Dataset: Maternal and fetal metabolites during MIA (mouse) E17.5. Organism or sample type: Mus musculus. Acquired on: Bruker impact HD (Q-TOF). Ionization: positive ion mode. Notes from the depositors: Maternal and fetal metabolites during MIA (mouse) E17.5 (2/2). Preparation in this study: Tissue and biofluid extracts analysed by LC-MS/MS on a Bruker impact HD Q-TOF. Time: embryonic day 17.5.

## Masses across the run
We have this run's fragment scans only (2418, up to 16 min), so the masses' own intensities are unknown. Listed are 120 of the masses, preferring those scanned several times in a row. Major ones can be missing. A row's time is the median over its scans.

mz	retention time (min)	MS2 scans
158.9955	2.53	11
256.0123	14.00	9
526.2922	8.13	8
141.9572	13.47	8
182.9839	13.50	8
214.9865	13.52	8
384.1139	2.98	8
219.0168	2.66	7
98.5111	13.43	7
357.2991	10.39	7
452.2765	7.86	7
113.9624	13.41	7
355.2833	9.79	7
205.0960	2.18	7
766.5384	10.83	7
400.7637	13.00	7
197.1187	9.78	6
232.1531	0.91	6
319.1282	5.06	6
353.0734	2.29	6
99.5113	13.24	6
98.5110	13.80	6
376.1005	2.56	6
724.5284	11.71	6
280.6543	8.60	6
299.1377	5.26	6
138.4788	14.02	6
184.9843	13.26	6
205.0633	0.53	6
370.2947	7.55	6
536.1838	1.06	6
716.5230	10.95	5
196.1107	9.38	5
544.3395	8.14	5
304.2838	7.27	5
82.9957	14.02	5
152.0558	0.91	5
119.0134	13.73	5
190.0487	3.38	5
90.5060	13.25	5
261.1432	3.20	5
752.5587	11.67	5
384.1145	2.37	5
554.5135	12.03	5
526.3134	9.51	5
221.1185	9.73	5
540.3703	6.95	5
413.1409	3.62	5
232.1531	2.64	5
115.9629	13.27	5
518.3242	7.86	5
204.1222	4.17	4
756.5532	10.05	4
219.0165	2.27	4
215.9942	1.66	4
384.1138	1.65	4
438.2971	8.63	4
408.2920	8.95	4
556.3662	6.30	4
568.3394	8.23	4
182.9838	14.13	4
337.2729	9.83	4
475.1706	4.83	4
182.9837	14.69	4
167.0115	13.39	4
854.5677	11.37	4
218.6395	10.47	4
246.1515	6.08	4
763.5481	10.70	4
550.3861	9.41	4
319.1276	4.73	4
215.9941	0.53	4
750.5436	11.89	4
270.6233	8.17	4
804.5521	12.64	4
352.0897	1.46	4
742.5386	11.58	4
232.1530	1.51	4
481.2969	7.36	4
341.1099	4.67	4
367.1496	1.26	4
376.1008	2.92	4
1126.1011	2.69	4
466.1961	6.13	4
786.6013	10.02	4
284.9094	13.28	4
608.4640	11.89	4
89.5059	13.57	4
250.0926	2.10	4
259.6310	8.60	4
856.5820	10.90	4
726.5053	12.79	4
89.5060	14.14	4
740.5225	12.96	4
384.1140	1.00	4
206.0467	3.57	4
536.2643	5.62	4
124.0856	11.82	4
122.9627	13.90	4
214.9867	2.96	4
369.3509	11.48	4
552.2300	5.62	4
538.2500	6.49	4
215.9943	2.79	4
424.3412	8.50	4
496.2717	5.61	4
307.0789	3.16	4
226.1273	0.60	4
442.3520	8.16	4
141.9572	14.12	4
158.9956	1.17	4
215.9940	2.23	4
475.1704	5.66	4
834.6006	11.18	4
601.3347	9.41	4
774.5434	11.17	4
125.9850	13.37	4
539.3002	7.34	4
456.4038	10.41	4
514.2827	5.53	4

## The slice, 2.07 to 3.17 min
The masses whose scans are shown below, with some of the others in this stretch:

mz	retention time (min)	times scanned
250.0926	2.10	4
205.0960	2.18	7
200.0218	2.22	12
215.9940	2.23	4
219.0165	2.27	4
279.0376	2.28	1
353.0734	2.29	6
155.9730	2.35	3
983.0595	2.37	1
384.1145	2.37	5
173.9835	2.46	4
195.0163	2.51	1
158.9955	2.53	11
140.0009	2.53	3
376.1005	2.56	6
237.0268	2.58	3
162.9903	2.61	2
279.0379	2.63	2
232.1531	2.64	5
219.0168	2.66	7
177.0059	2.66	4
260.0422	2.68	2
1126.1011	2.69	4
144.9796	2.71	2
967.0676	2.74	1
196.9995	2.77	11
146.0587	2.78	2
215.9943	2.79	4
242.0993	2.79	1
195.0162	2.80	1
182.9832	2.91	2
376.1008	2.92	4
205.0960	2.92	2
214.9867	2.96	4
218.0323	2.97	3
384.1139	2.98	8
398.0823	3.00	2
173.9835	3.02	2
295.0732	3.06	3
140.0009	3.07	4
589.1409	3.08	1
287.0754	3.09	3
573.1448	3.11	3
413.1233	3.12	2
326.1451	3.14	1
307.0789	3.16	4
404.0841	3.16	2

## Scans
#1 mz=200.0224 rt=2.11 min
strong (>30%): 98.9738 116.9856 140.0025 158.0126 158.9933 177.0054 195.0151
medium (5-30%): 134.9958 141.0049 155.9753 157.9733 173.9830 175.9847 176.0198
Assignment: Reads as calcium adduct ion (CaC6H10NO4+). Confidence 0.97.

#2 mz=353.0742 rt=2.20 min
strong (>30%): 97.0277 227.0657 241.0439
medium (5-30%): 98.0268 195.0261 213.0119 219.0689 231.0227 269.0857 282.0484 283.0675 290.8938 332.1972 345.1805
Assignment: Formula candidates: C16H12F3N2O4+, score 0.10. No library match.

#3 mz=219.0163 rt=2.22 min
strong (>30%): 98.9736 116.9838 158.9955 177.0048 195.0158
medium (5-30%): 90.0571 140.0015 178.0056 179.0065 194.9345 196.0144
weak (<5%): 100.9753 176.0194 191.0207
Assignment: Likely metal adduct ion. Confidence 0.79.

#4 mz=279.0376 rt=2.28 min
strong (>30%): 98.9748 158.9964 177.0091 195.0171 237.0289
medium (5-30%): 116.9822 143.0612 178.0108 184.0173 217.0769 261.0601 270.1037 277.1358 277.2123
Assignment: Losses from the precursor: C6H12O6 to 98.9748. No formula scored well. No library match.

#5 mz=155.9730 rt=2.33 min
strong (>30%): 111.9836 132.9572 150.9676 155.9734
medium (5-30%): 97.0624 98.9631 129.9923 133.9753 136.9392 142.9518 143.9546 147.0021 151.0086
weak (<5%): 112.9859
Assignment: Likely inorganic or metal-containing ion. Confidence 0.80.

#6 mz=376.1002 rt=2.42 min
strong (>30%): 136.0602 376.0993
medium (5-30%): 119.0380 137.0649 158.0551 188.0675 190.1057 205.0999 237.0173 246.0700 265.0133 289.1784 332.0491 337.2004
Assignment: Best ion formula, uncertain: C12H19N5O7P+. A better scan would help confirm this. Confidence 0.60.
Peak formulas, by exact mass: 158.0551 C5H8N3O3+; 190.1057 C8H16NO4+; 332.0491 C10H13N4O7P+•; 376.0993 precursor
Structure candidates for C12H18N5O7P [M+H]+, most likely first: CCOP(=O)(O)OCC1OC(n2cnc3c(N)ncnc32)C(O)C1O (14%); something else (86%)

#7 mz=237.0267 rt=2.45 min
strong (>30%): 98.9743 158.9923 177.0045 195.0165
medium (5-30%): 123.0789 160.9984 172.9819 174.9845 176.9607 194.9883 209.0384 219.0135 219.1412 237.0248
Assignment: Best ion formula, uncertain: C7H10ClN2O5+. Confidence 0.55.
Peak formulas, by exact mass: 98.9743 C3ClN2+; 177.0045 C5H6ClN2O3+ (loss of C2H4O2); 195.0165 C5H8ClN2O4+ (loss of C2H2O); 237.0248 precursor

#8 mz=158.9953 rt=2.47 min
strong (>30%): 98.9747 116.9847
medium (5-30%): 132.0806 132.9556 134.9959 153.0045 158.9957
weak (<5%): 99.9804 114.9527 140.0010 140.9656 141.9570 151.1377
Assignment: Likely inorganic or metal-containing ion. Confidence 0.80.

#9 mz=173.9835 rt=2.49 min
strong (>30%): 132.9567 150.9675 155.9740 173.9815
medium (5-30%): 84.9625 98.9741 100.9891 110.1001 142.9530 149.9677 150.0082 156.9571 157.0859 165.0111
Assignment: Likely inorganic or metal-containing ion. Confidence 0.80.

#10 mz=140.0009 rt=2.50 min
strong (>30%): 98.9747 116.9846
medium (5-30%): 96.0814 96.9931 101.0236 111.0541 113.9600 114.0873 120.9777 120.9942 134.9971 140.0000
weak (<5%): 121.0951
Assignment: Likely inorganic or metal-containing ion. Confidence 0.80.

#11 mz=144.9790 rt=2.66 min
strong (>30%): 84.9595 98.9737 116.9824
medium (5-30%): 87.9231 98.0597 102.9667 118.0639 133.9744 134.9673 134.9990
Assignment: Likely inorganic or metal-containing ion. Confidence 0.80.

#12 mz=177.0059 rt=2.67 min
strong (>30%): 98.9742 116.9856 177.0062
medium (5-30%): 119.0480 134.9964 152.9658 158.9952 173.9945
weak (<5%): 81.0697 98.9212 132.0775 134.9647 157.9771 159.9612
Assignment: Likely inorganic or metal-containing ion. Confidence 0.80.

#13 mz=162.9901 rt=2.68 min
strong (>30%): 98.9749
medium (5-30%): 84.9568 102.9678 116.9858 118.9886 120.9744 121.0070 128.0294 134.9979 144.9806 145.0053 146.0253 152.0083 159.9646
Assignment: Likely inorganic or metal-containing ion. Confidence 0.65.

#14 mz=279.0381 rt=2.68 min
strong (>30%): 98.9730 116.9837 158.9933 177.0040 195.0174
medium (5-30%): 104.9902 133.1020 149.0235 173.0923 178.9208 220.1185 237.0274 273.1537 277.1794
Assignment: Losses from the precursor: C2H2O to 237.0274. No formula scored well. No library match.

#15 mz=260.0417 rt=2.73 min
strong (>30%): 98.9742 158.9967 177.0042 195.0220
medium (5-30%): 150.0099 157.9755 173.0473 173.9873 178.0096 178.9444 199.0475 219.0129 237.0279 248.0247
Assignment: Reads as calcium adduct ion (CaC8H14NO6+). A better scan would help confirm this. Confidence 0.91.

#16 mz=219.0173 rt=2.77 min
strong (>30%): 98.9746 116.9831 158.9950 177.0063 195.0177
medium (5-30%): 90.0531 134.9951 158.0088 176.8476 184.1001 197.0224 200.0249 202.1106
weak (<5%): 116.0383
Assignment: Likely metal adduct ion. Confidence 0.79.

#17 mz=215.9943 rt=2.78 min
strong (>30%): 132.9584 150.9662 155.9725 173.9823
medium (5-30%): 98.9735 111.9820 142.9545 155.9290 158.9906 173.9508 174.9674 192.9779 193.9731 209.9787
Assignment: Likely inorganic or metal-containing ion. Confidence 0.80.

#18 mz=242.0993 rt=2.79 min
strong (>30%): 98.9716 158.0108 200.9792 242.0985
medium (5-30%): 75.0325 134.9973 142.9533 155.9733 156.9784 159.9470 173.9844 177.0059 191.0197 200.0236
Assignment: The ion is C9H17NNaO5+. This ion alone may not settle the call. Some main peaks are unassigned, so the spectrum may be mixed.

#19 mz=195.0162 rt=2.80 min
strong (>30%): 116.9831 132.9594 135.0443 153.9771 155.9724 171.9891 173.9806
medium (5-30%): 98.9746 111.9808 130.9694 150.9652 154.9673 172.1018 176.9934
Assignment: Likely inorganic or metal-containing ion. Confidence 0.65.

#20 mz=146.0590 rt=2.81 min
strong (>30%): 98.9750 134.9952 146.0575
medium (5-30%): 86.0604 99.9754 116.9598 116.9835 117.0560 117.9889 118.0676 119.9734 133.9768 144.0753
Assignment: No formula scored well. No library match.

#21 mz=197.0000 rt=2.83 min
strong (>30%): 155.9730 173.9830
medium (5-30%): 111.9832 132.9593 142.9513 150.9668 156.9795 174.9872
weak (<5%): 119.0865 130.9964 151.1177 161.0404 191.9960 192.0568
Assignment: Likely inorganic or metal-containing ion. Confidence 0.80.

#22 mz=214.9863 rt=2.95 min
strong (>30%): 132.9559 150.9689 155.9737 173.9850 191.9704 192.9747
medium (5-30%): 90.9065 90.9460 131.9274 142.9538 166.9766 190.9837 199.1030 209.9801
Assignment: Likely inorganic or metal-containing ion. Confidence 0.65.

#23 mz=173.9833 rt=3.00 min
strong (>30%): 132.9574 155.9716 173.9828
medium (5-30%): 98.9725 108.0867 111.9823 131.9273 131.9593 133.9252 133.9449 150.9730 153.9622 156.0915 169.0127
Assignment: Likely inorganic or metal-containing ion. Confidence 0.65.

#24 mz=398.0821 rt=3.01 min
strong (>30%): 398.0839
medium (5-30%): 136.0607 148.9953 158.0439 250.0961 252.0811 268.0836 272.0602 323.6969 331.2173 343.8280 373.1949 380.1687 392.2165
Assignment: Best ion formula, uncertain: C12H18N5NaO7P+. A better scan would help confirm this.

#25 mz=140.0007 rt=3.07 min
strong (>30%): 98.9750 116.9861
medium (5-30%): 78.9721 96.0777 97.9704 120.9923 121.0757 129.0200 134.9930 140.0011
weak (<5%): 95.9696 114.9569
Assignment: Likely inorganic or metal-containing ion. Confidence 0.80.

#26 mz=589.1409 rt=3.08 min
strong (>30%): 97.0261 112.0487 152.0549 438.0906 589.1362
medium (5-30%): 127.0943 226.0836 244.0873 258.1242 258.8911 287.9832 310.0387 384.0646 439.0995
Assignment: Ion C19H26N8O12P+, likely [M+H]+ of C19H25N8O12P; structure open. Confidence 0.74.
Peak formulas, by exact mass: 258.1242 C12H21NO3P+; 589.1362 precursor

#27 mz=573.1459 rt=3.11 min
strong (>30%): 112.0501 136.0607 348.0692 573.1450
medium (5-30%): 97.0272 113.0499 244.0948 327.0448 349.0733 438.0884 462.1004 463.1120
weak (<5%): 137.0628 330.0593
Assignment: Ion C19H26N8O11P+, likely [M+H]+ of C19H25N8O11P; structure open. A better scan would help confirm this. Confidence 0.85.
Peak formulas, by exact mass: 97.0272 C5H5O2+; 112.0501 C4H6N3O+; 136.0607 C5H6N5+; 573.1450 precursor
Structure candidates for C19H25N8O11P [M+H]+, most likely first: CpA, Nc1ccn(C2OC(CO)C(OP(=O)(O)OCC3OC(n4cnc5c(N)ncnc54)C(O)C3O)C2O)c(=O)n1 (22%); Nc1ccn(C2OC(COP(=O)(O)OC3C(CO)OC(n4cnc5c(N)ncnc54)C3O)C(O)C2O)c(=O)n1 (17%); Nc1ccn(C2OC(COP(=O)(O)OC3C(O)C(CO)OC3n3cnc4c(N)ncnc43)C(O)C2O)c(=O)n1 (11%); Nc1ccn(C2OC(CO)C(O)C2OP(=O)(O)OCC2OC(n3cnc4c(N)ncnc43)C(O)C2O)c(=O)n1 (6%); Nc1ccn(C2OC(CO)C(OP(=O)(O)C(O)C3OC(n4cnc5c(N)ncnc54)C(O)C3O)C2O)c(=O)n1 (3%); something else (41%)

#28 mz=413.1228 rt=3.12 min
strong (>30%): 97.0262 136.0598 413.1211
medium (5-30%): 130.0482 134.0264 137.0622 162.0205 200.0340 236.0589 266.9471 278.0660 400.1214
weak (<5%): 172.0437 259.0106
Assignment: Best ion formula, uncertain: C15H21N6O6S+. Confidence 0.53.
Peak formulas, by exact mass: 97.0262 C3H3N3O+•; 134.0264 C4H8NO2S+; 136.0598 C4H10NO4+; 162.0205 C5H8NO3S+; 236.0589 C9H10N5OS+; 259.0106 C7H7N4O5S+; 413.1211 precursor

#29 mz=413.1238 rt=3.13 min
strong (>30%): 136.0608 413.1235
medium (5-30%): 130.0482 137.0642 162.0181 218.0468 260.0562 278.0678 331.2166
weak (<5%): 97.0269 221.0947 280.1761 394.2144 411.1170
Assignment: Best ion formula, uncertain: C15H21N6O6S+. Confidence 0.51.
Peak formulas, by exact mass: 97.0269 C5H5O2+; 136.0608 C5H6N5+; 218.0468 C8H12NO4S+; 221.0947 C8H17N2O3S+; 413.1235 precursor

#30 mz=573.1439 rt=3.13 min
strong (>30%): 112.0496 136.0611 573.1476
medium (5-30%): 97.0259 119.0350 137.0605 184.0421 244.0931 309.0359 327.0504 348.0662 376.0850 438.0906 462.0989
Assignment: By mass alone: 112.0496 C4H6N3O+. No formula scored well. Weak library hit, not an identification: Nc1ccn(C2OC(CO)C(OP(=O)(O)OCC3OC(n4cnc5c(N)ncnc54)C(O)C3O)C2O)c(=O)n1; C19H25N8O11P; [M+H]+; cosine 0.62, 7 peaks.

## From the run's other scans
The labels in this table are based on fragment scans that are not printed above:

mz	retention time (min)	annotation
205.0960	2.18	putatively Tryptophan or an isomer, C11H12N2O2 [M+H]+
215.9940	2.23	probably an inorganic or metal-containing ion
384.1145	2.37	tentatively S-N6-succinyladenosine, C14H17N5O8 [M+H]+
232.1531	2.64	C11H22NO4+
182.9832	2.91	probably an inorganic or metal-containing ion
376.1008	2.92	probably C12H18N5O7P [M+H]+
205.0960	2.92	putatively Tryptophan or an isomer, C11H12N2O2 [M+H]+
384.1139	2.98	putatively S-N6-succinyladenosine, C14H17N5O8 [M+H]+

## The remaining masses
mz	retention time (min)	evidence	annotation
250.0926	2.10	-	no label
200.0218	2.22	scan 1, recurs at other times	probably a calcium adduct ion (perhaps background, or a peak's tail)
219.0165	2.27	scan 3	probably a metal adduct ion
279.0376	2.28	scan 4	no label
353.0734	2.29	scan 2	no label
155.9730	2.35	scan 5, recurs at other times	probably an inorganic or metal-containing ion (perhaps background, or a peak's tail)
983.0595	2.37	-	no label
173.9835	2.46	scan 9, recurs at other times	probably an inorganic or metal-containing ion (perhaps background, or a peak's tail)
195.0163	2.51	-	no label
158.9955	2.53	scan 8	probably an inorganic or metal-containing ion
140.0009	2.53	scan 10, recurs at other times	probably an inorganic or metal-containing ion (perhaps background, or a peak's tail)
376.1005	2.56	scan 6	tentatively C12H19N5O7P+
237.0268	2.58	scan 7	tentatively C7H10ClN2O5+
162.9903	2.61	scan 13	probably an inorganic or metal-containing ion
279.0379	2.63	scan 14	no label
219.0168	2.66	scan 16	probably a metal adduct ion
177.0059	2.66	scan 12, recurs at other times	probably an inorganic or metal-containing ion (perhaps background, or a peak's tail)
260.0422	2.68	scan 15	probably a calcium adduct ion
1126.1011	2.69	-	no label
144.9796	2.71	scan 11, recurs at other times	probably an inorganic or metal-containing ion (perhaps background, or a peak's tail)
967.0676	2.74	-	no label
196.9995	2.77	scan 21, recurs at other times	probably an inorganic or metal-containing ion (perhaps background, or a peak's tail)
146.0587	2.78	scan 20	no label
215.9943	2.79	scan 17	probably an inorganic or metal-containing ion
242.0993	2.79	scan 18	probably C9H17NNaO5+ (the spectrum may be mixed)
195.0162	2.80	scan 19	probably an inorganic or metal-containing ion
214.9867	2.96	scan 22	probably an inorganic or metal-containing ion
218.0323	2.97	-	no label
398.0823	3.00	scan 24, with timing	probably [M+Na]+ of the molecule that gives 376.1008 (C12H18N5O7P)
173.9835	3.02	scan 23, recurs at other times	probably an inorganic or metal-containing ion (perhaps background, or a peak's tail)
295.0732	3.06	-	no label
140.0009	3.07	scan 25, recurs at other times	probably an inorganic or metal-containing ion (perhaps background, or a peak's tail)
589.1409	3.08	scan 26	probably C19H25N8O12P [M+H]+
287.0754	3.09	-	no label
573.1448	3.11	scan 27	probably C19H25N8O11P [M+H]+
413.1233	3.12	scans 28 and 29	tentatively C15H21N6O6S+
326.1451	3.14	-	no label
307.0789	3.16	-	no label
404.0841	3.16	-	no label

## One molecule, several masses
- At 2.92 min, 2 masses probably come from one molecule, C12H18N5O7P: 376.1008 [M+H]+ and 398.0823 [M+Na]+.